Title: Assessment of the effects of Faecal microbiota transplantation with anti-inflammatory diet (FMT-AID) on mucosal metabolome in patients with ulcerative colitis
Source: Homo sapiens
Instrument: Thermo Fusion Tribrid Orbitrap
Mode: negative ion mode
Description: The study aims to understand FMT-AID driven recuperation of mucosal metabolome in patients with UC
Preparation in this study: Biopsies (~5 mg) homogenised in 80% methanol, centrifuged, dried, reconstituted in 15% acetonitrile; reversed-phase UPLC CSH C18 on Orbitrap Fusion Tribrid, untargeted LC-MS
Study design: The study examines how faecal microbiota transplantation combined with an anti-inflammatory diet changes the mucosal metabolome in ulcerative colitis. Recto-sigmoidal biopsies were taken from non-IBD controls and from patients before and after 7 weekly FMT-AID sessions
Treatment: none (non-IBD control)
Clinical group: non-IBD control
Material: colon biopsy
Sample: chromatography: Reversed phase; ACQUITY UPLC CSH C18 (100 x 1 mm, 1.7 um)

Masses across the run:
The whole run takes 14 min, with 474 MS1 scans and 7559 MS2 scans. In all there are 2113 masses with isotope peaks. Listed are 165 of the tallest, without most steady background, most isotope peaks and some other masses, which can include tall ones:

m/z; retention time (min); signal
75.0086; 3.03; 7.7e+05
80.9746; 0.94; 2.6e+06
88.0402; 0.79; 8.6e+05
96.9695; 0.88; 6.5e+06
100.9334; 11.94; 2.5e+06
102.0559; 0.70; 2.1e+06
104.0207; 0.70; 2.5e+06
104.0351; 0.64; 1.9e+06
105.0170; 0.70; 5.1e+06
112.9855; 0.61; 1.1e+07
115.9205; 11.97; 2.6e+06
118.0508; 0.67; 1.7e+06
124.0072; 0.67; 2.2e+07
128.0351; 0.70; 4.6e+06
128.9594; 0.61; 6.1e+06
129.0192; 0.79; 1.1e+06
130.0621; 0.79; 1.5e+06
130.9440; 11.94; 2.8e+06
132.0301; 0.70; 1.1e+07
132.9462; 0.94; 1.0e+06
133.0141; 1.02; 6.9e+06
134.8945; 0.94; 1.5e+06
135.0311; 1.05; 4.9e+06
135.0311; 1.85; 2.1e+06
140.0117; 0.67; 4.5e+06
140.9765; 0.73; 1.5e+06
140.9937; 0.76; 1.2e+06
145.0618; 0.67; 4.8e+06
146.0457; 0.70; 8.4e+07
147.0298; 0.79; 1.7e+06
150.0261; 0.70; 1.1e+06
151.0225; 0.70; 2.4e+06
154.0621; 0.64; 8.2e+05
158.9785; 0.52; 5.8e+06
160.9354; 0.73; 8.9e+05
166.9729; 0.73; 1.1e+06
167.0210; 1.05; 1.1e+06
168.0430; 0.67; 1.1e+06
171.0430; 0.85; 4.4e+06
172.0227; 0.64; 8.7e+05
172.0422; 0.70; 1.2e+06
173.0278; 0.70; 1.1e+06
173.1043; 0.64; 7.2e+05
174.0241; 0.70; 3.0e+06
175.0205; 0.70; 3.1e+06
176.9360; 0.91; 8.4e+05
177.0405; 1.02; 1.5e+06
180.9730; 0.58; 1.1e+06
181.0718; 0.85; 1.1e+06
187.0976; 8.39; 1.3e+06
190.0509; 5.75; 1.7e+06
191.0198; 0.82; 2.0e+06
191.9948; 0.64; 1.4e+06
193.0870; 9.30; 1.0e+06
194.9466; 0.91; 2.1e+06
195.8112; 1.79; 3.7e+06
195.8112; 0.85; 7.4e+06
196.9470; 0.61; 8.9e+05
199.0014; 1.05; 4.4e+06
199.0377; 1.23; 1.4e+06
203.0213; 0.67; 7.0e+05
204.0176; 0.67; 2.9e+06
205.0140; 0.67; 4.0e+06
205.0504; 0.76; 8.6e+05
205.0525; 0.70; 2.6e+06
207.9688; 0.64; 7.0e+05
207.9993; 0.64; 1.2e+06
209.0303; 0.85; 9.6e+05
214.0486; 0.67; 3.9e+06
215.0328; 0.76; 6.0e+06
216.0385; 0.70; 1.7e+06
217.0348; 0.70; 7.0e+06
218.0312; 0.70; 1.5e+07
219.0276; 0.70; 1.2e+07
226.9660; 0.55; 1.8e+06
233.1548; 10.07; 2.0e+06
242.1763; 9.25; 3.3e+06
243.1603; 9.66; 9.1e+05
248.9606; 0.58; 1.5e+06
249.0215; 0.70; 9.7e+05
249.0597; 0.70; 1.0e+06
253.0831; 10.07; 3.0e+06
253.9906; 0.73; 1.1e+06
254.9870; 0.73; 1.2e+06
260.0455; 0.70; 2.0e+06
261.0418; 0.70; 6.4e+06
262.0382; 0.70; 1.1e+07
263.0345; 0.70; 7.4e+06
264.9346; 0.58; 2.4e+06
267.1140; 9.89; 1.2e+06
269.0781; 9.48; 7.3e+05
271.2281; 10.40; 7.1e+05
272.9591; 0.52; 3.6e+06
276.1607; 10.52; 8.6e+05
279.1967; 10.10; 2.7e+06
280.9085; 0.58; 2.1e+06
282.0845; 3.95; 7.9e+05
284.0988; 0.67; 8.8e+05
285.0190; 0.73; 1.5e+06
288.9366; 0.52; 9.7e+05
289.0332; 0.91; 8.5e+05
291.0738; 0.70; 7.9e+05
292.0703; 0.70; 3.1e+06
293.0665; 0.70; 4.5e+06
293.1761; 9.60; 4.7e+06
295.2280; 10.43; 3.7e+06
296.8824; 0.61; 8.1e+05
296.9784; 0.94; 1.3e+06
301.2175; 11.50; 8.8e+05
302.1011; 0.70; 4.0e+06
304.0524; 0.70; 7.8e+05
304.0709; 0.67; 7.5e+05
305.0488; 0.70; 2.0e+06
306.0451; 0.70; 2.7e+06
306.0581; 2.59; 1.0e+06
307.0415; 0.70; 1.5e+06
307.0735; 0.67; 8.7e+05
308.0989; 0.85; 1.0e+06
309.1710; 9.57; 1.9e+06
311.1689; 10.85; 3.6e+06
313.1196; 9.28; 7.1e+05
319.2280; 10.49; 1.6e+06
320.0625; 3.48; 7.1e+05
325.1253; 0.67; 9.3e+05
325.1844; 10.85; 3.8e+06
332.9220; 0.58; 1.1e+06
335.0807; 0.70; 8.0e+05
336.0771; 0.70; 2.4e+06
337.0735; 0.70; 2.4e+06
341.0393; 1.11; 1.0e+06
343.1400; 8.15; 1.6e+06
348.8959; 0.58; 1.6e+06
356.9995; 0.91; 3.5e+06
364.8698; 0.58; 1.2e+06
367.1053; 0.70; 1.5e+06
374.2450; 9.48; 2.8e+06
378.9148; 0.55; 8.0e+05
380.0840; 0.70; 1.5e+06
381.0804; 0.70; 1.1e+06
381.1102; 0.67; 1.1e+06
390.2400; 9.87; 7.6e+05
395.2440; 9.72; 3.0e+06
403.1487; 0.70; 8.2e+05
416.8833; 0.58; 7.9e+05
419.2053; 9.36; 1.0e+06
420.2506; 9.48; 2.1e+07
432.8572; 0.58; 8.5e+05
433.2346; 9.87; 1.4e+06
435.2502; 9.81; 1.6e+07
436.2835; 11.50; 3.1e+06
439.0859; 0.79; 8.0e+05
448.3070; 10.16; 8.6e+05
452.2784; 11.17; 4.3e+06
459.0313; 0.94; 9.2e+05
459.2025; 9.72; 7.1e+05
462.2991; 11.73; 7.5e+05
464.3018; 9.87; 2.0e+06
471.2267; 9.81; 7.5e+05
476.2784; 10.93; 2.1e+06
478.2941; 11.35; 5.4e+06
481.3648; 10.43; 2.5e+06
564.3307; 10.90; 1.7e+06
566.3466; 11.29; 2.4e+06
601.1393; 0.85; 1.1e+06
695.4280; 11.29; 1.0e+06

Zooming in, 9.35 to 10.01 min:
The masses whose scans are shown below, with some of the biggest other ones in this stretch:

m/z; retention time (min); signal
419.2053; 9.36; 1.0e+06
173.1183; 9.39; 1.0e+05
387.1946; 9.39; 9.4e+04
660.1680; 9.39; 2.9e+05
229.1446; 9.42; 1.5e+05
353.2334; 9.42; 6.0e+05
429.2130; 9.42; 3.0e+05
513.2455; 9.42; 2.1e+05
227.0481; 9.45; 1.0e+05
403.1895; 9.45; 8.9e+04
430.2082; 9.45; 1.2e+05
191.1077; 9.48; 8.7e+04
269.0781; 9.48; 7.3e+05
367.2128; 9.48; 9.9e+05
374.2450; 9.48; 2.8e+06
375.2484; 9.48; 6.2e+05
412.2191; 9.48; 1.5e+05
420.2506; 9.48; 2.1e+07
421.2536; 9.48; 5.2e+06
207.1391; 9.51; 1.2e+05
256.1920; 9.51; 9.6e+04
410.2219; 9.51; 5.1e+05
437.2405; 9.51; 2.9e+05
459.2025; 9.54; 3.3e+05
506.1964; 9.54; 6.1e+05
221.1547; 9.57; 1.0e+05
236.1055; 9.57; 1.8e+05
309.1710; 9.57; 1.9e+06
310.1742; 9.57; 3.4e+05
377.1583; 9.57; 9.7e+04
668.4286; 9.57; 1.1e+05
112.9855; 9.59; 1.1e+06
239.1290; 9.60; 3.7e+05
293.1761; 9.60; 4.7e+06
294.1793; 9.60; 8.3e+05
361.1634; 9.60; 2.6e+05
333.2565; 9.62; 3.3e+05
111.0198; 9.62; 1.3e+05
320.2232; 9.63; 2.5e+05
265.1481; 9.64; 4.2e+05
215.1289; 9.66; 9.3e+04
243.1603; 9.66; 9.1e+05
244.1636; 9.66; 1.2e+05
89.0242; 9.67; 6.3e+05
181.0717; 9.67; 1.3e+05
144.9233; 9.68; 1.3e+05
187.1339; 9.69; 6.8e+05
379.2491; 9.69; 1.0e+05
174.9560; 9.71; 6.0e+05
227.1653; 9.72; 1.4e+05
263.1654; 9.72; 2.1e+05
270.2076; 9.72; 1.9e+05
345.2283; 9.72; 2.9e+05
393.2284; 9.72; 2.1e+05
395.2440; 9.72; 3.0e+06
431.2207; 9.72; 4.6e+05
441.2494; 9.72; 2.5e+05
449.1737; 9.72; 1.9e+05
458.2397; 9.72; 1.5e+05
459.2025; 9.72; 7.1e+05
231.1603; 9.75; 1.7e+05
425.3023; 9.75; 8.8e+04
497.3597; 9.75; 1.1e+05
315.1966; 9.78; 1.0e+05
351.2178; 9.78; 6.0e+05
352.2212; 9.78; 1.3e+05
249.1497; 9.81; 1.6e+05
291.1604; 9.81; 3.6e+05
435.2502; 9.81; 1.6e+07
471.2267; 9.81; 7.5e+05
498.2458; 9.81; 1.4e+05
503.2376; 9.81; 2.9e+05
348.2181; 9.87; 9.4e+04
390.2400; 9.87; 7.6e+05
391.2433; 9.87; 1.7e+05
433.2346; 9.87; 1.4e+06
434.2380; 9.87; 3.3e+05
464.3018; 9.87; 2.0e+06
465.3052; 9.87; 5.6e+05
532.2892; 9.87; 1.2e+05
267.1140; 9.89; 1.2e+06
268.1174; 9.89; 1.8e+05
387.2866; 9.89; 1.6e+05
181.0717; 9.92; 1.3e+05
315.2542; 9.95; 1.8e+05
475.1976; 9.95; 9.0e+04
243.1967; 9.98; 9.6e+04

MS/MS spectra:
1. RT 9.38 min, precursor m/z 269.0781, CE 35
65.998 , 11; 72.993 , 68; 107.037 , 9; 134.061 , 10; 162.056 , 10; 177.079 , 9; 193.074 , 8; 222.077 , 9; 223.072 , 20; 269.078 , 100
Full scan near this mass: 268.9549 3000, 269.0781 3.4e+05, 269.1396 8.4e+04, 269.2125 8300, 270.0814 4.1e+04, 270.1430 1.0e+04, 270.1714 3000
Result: The ion is C11H13N2O6-.
Fragment ions:
  m/z 65.998 C3NO-
  m/z 72.993 C2HO3-
  m/z 107.037 C6H5NO-•
  m/z 134.061 C8H8NO-
  m/z 162.056 C9H8NO2-
  m/z 177.079 C10H11NO2-•
  m/z 193.074 C10H11NO3-•
  m/z 223.072 C10H11N2O4- (CH2O2 lost)
  m/z 269.078 C11H13N2O6- precursor

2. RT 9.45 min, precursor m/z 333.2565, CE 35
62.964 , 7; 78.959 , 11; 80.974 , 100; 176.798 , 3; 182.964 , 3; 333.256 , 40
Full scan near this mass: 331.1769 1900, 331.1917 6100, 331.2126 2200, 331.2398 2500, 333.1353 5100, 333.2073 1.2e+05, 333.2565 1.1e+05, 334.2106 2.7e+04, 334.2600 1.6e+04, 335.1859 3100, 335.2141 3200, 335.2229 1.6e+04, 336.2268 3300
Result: Likely formula C18H39O3P ([M-H]-, ion C18H38O3P-).
Chance of each structure for C18H39O3P [M-H]-:
  0.29 CCCCCCCCCCCCCCCCCCO[PH](=O)O
  0.03 octadecan-3-yl dihydrogen phosphite, CCCCCCCCCCCCCCCC(CC)OP(O)O
  0.03 CC(C)CCCCCCCCCCCCCCCOP(O)O (in silico)
  0.65 something else
Fragment ions:
  m/z 78.959 O3P-
  m/z 80.974 H2O3P-
  m/z 333.256 C18H38O3P- precursor

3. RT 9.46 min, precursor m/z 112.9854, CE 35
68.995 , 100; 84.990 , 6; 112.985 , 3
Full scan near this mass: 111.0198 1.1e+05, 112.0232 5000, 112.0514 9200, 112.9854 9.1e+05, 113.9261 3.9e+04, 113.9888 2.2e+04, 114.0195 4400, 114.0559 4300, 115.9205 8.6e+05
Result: The ion is C2F3O2-.
Fragment ions:
  m/z 68.995 CF3- (CO2 lost)
  m/z 84.990 CF3O- (CO lost)
  m/z 112.985 C2F3O2- precursor

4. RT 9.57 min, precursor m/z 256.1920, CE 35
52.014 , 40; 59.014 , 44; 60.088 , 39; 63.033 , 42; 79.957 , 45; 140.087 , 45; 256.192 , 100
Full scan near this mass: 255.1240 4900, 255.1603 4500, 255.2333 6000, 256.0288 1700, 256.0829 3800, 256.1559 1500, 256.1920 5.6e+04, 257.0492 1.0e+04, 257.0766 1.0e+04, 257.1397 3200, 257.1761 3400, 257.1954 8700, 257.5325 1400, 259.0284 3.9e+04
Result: The ion is C14H26NO3-. This scan alone may not settle the call.

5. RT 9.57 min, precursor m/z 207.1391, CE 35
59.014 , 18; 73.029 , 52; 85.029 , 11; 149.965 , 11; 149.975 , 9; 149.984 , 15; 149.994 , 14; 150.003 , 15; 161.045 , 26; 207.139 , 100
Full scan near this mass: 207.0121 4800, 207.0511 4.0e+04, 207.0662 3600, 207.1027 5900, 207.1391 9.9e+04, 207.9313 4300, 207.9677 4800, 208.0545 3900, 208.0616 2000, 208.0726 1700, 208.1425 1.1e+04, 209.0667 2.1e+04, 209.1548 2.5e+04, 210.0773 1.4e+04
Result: The ion is C13H19O2-. This scan alone may not settle the call.

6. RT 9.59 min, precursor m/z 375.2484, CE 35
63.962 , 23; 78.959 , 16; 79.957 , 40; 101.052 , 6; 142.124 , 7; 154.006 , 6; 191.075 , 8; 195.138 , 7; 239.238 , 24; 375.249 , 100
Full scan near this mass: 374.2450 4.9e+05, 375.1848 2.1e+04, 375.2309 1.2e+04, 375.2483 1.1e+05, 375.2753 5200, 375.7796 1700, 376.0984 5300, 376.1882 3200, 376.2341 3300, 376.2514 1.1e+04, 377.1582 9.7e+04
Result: Best ion formula, uncertain: C21H32N3O3-. The selected precursor is its M+1 isotope peak.

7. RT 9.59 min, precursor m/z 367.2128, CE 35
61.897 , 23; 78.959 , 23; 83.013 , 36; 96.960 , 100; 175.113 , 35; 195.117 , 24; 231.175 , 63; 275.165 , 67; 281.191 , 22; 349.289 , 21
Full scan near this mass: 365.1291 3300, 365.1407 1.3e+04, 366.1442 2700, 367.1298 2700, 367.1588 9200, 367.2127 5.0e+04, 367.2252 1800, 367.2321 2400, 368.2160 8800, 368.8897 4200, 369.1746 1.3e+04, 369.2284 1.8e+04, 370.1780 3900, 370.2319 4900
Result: Best ion formula, uncertain: C20H31O6-.
Fragment ions:
  m/z 83.013 C4H3O2-
  m/z 175.113 C12H15O-
  m/z 195.117 C15H15-
  m/z 231.175 C16H23O-
  m/z 275.165 C17H23O3- (C3H8O3 lost)

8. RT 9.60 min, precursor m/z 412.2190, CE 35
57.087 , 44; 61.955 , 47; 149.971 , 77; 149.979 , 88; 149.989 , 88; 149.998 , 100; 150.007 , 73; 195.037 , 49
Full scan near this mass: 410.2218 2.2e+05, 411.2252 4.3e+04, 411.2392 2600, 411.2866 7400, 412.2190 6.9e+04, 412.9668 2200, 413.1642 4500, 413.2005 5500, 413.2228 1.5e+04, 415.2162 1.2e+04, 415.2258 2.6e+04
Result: Best ion formula, uncertain: C21H33ClN3O3-. The selected precursor is its M+2 isotope peak.

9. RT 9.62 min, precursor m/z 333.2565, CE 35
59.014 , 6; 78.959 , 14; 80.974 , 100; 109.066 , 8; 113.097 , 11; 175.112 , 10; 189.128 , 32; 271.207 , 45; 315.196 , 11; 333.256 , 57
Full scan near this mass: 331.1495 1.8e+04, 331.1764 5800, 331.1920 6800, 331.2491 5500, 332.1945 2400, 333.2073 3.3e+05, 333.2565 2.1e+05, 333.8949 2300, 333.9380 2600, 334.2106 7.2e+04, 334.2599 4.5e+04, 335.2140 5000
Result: Best ion formula, uncertain: C18H38O3P-. The spectrum may be mixed.
Fragment ions:
  m/z 78.959 O3P-
  m/z 80.974 H2O3P-
  m/z 333.256 C18H38O3P- precursor

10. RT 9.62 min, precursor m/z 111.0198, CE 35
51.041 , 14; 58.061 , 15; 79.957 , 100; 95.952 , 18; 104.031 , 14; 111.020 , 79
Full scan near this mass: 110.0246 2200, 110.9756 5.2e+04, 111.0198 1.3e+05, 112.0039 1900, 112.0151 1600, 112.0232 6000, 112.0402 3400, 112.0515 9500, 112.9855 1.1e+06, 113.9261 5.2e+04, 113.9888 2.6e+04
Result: Reads as inorganic or metal-containing ion. This scan alone may not settle the call.

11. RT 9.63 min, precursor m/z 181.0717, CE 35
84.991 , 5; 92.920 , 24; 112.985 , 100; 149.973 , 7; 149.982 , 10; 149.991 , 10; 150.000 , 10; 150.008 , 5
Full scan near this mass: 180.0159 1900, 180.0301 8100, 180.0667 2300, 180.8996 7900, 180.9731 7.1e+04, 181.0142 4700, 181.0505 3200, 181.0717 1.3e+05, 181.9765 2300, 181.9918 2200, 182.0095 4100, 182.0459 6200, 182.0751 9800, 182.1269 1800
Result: Best ion formula, uncertain: C6H13O6-. This scan alone may not settle the call. Much of the strong signal is not assigned to this ion.

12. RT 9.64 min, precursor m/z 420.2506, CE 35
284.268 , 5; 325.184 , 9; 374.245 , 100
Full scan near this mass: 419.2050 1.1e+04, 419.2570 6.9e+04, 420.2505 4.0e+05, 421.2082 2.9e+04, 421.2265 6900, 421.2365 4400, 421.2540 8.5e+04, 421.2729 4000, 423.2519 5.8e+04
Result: The ion is C22H34N3O5-. Class: Benzene and substituted derivatives. This scan alone may not settle the call.
Fragment ions:
  m/z 374.245 C21H32N3O3- (CH2O2 lost)

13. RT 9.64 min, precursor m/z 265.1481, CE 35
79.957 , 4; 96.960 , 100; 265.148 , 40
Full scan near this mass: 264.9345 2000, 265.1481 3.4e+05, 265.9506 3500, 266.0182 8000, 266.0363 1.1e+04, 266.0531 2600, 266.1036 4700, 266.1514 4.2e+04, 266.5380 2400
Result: [M-H]- of C12H26O4S; probably Dodecyl sulfate, CCCCCCCCCCCCOS(=O)(=O)O or a near isomer.
Fragment ions:
  m/z 96.960 HO4S-
  m/z 265.148 C12H25O4S- precursor

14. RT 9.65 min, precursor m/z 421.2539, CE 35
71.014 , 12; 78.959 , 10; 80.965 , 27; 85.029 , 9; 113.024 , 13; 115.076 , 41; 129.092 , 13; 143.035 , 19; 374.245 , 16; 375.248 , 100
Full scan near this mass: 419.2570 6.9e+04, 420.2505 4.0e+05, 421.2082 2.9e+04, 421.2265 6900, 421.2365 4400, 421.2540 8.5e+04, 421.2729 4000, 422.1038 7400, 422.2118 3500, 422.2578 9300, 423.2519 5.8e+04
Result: The ion is C22H34N3O5-. The selected precursor is its M+1 isotope peak.

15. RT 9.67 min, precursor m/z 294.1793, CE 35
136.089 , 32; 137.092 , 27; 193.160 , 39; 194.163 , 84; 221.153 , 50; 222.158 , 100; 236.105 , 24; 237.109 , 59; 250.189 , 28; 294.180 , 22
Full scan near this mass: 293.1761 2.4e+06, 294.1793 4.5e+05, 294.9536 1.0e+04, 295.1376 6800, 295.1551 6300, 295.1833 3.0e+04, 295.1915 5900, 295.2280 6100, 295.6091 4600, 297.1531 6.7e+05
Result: The ion is C17H25O4-. The selected precursor is its M+1 isotope peak.

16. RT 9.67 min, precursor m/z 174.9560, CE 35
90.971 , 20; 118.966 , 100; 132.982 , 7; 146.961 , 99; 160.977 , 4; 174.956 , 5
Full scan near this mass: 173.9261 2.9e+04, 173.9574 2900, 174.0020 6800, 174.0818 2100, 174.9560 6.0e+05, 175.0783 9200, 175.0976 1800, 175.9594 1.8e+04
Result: Probably not a sample metabolite as such: calcium adduct ion, CaC3H3O6-.

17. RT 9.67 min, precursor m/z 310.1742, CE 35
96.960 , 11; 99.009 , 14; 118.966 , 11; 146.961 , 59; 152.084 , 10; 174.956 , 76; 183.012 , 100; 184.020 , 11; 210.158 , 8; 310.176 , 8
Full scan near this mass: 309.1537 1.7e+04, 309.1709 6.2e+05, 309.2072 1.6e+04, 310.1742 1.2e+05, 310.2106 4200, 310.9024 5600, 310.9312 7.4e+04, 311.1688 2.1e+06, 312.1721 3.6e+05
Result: The ion is C17H25O5-. The selected precursor is its M+1 isotope peak.

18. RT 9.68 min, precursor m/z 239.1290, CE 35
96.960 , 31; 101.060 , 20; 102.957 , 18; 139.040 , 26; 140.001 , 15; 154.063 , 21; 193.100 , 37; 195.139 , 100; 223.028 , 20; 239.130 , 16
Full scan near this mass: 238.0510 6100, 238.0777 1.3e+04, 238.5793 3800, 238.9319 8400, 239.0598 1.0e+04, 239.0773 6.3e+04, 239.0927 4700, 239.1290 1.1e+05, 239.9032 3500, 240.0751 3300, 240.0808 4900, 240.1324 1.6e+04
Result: The ion is C13H19O4-. This scan alone may not settle the call. Much of the strong signal is not assigned to this ion.

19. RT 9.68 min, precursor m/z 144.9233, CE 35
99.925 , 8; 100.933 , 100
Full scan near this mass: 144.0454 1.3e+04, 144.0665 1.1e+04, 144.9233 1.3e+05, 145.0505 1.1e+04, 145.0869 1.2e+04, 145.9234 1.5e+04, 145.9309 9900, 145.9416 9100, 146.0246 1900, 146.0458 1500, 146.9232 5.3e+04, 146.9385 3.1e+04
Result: Reads as inorganic or metal-containing ion.

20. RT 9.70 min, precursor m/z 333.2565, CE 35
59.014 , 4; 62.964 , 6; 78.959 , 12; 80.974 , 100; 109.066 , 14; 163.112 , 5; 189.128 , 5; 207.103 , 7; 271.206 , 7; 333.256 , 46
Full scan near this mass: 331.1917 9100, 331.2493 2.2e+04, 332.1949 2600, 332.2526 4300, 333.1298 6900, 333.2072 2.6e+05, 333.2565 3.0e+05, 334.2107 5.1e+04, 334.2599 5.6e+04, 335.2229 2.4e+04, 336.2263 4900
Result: Best ion formula, uncertain: C18H38O3P-.
Fragment ions:
  m/z 78.959 O3P-
  m/z 80.974 H2O3P-
  m/z 333.256 C18H38O3P- precursor

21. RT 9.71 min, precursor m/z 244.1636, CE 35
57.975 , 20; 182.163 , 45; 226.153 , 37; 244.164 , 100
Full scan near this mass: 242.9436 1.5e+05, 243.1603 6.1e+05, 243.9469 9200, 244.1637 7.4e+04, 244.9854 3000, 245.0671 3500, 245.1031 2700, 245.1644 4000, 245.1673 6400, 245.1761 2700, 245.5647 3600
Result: The ion is C13H23O4-. The selected precursor is its M+1 isotope peak.

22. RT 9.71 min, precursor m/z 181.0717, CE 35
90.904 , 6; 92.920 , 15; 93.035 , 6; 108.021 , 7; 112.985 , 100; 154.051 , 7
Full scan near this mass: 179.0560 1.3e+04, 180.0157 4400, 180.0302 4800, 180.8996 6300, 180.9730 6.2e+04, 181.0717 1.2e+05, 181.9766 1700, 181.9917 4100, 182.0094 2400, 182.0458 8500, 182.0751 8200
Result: Best ion formula, uncertain: C6H13O6-. This scan alone may not settle the call. Much of the strong signal is not assigned to this ion.

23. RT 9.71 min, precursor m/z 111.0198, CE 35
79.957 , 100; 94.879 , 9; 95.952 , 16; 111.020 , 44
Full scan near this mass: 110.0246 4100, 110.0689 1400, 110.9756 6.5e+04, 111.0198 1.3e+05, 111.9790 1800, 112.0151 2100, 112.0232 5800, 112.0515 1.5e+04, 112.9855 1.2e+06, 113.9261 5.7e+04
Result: Reads as inorganic or metal-containing ion. This scan alone may not settle the call.

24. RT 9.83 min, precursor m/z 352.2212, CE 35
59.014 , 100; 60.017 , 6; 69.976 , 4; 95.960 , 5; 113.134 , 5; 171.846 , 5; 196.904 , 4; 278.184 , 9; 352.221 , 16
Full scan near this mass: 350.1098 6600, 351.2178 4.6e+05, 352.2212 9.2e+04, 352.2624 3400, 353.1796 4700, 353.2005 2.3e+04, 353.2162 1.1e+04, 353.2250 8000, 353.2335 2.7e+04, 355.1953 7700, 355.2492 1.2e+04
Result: The ion is C20H31O5-. The selected precursor is its M+1 isotope peak.

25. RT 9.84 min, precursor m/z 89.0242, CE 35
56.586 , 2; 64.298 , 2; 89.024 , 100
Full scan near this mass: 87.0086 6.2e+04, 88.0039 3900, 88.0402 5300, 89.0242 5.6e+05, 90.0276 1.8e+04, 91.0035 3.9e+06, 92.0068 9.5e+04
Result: The ion is C3H5O3-. This scan alone may not settle the call.

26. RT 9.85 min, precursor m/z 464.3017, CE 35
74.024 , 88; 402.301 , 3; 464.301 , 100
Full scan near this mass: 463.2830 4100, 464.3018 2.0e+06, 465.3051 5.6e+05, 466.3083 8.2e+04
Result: Likely formula C26H43NO6 ([M-H]-, ion C26H42NO6-).
Chance of each structure for C26H43NO6 [M-H]-:
  0.16 glycohyocholic acid, CC(CCC(=O)NCC(=O)O)C1CCC2C3C(O)C(O)C4CC(O)CCC4(C)C3CCC12C
  0.15 glycocholic acid, CC(CCC(=O)NCC(=O)O)C1CCC2C3C(O)CC4CC(O)CCC4(C)C3CC(O)C12C
  0.03 CC(CCC(=O)NCC(=O)O)C1CCC2C3(O)CCC4CC(O)CCC4(C)C3CC(O)C12C
  0.66 something else
Fragment ions:
  m/z 74.024 C2H4NO2-
  m/z 464.301 C26H42NO6- precursor

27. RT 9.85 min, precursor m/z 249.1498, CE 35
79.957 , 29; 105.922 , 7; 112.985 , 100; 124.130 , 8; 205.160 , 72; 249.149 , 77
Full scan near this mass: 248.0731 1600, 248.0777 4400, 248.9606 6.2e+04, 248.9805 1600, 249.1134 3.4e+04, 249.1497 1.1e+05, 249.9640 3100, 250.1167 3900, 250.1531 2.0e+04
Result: Best ion formula, uncertain: C15H21O3-.

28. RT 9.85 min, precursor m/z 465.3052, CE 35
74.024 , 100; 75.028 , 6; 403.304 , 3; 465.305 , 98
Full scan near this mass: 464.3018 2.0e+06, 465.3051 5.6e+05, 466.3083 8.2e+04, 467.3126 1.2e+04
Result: [M-H]- of C26H43NO6; probably glycocholic acid, CC(CCC(=O)NCC(=O)O)C1CCC2C3C(O)CC4CC(O)CCC4(C)C3CC(O)C12C or a near isomer. The selected precursor is its M+1 isotope peak.

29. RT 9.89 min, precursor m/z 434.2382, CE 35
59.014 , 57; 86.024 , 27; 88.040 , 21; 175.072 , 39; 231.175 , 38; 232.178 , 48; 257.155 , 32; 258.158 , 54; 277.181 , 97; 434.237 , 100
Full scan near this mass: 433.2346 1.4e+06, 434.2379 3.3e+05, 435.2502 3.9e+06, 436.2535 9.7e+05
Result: Likely formula C23H34N2O6 ([M-H]-, ion C23H33N2O6-). The selected precursor is its M+1 isotope peak.

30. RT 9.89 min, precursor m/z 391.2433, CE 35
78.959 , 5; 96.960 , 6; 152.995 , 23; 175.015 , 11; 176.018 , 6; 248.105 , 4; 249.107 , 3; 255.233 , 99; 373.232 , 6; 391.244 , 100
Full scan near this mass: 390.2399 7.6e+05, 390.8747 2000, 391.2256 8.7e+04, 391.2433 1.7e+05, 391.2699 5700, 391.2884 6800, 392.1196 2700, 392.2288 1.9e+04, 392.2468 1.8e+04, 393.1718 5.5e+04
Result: Best ion formula, uncertain: C21H32N3O4-. The selected precursor is its M+1 isotope peak.

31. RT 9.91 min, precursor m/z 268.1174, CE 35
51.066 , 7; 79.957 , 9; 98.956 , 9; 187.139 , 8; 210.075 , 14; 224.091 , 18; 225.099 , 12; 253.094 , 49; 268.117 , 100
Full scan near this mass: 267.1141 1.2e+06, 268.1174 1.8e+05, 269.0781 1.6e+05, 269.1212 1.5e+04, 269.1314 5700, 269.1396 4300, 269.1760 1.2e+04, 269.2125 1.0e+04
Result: The ion is C16H15N2O2-. The selected precursor is its M+1 isotope peak.

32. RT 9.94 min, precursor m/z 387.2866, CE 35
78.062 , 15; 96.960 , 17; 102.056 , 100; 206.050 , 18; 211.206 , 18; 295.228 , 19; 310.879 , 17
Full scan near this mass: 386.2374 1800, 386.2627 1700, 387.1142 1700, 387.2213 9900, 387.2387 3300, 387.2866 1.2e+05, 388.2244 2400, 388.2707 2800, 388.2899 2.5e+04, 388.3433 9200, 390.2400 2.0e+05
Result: Best ion formula, uncertain: C20H39N2O5-.
Chance of each structure for C19H38N2O3 [M+HCOO]-:
  0.35 Lauramidopropyl betaine, CCCCCCCCCCCC(=O)NCCC[N+](C)(C)CC(=O)[O-]
  0.65 something else
Fragment ions:
  m/z 102.056 C4H8NO2-
  m/z 211.206 C14H27O-
  m/z 295.228 C18H31O3- (C2H8N2O2 lost)

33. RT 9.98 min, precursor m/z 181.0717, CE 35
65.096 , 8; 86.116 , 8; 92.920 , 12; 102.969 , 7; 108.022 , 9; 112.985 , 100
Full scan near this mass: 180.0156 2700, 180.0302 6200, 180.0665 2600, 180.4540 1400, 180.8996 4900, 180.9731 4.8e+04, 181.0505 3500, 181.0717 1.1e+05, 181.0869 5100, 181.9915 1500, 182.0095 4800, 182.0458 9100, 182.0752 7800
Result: Best ion formula, uncertain: C6H13O6-. This scan alone may not settle the call. Much of the strong signal is not assigned to this ion.

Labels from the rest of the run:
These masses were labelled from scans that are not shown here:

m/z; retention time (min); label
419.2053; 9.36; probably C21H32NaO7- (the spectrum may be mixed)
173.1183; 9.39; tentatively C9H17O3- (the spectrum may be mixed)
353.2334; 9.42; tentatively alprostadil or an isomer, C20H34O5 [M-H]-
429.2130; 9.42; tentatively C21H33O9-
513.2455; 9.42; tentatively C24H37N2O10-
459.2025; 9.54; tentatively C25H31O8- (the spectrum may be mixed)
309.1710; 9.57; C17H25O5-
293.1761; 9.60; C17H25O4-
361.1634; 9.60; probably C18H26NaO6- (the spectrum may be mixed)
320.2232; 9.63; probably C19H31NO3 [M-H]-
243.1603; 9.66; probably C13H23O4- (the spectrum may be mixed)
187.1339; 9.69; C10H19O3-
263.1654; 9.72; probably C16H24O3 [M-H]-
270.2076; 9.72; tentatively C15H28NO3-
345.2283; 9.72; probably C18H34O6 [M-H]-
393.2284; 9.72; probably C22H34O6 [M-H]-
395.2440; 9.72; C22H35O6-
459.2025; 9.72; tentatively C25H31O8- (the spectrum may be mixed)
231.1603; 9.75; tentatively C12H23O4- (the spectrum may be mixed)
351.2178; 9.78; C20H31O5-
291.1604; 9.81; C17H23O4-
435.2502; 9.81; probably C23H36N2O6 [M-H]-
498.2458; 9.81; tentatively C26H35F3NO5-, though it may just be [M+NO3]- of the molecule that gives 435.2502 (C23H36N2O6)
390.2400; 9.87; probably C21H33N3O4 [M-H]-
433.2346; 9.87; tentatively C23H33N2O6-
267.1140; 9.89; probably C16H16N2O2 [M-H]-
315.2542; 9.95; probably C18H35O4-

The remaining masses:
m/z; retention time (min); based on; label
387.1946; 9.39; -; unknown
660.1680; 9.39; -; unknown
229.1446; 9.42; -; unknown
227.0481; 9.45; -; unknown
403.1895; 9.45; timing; probably [M+Cl]- of the molecule that gives 367.2128 (tentatively C20H32O6)
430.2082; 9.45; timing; probably [M+NO3]- of the molecule that gives 367.2128 (tentatively C20H32O6)
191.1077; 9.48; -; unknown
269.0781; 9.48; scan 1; C11H13N2O6-
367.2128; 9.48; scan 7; tentatively C20H31O6-, which with 403.1895 and 430.2082 fits [M-H]- of C20H32O6
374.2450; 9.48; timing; probably [M-H]- of the molecule that gives 420.2506 (C21H33N3O3)
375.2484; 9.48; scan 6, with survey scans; probably an isotope peak of 374.2450
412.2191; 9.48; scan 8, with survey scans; probably an isotope peak of 410.2219
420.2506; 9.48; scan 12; probably C22H34N3O5-, which with 374.2450, 410.2219 and 437.2405 fits [M+HCOO]- of C21H33N3O3
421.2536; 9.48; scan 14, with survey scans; probably an isotope peak of 420.2506
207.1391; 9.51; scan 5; probably C13H19O2-
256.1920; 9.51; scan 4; probably C14H26NO3-
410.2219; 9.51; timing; probably [M+Cl]- of the molecule that gives 420.2506 (C21H33N3O3)
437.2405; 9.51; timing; probably [M+NO3]- of the molecule that gives 420.2506 (C21H33N3O3)
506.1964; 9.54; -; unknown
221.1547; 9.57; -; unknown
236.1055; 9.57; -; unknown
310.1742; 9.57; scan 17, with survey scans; probably an isotope peak of 309.1710
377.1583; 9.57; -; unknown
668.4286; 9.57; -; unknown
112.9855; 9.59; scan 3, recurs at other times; C2F3O2- (perhaps background, or a peak's tail)
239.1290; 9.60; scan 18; probably C13H19O4- (the spectrum may be mixed)
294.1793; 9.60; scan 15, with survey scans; probably an isotope peak of 293.1761
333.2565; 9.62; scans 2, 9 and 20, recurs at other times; probably C18H39O3P [M-H]- (perhaps background, or a peak's tail)
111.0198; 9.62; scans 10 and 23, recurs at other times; probably an inorganic or metal-containing ion (perhaps background, or a peak's tail)
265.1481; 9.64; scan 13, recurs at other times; likely Dodecyl sulfate or an isomer, C12H26O4S [M-H]-, usually a lab contaminant (perhaps background, or a peak's tail)
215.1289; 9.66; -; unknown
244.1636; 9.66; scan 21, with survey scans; probably an isotope peak of 243.1603
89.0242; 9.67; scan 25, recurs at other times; probably C3H5O3- (perhaps background, or a peak's tail)
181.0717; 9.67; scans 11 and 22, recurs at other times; tentatively C6H13O6- (the spectrum may be mixed) (perhaps background, or a peak's tail)
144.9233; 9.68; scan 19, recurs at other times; probably an inorganic or metal-containing ion (perhaps background, or a peak's tail)
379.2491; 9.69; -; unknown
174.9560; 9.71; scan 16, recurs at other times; probably a calcium adduct ion (perhaps background, or a peak's tail)
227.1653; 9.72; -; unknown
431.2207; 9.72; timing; probably [M+Cl]- of the molecule that gives 395.2440 (C22H36O6)
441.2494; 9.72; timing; probably [M+HCOO]- of the molecule that gives 395.2440 (C22H36O6)
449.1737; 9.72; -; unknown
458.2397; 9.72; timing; probably [M+NO3]- of the molecule that gives 395.2440 (C22H36O6)
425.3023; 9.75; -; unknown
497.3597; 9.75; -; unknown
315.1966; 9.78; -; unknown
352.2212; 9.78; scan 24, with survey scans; probably an isotope peak of 351.2178
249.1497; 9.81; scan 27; tentatively C15H21O3-
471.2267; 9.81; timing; probably [M+Cl]- of the molecule that gives 435.2502 (C23H36N2O6)
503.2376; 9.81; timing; probably [M-H+HCOONa]- of the molecule that gives 435.2502 (C23H36N2O6)
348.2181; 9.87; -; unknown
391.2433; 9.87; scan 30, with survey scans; probably an isotope peak of 390.2400
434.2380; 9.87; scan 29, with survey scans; probably an isotope peak of 433.2346
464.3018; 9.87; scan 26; probably C26H43NO6 [M-H]-
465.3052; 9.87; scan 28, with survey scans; probably an isotope peak of 464.3018
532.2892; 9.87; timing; probably [M-H+HCOONa]- of the molecule that gives 464.3018 (C26H43NO6)
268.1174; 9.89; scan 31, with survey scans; probably an isotope peak of 267.1140
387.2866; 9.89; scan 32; tentatively C20H39N2O5-
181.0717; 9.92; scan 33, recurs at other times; tentatively C6H13O6- (the spectrum may be mixed) (perhaps background, or a peak's tail)
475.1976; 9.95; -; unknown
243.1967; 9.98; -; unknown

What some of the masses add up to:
- At 9.48 min, 4 masses probably come from one molecule, C21H33N3O3: 420.2506 [M+HCOO]-, 374.2450 [M-H]-, 410.2219 [M+Cl]- and 437.2405 [M+NO3]-.
- At 9.48 min, 3 masses probably come from one molecule, C20H32O6: 367.2128 [M-H]-, 403.1895 [M+Cl]- and 430.2082 [M+NO3]-.
- At 9.72 min, 4 masses probably come from one molecule, C22H36O6: 395.2440 [M-H]-, 441.2494 [M+HCOO]-, 431.2207 [M+Cl]- and 458.2397 [M+NO3]-.
- At 9.81 min, 3 masses probably come from one molecule, C23H36N2O6: 435.2502 [M-H]-, 471.2267 [M+Cl]- and 503.2376 [M-H+HCOONa]-.
- At 9.87 min, 2 masses probably come from one molecule, C26H43NO6: 464.3018 [M-H]- and 532.2892 [M-H+HCOONa]-.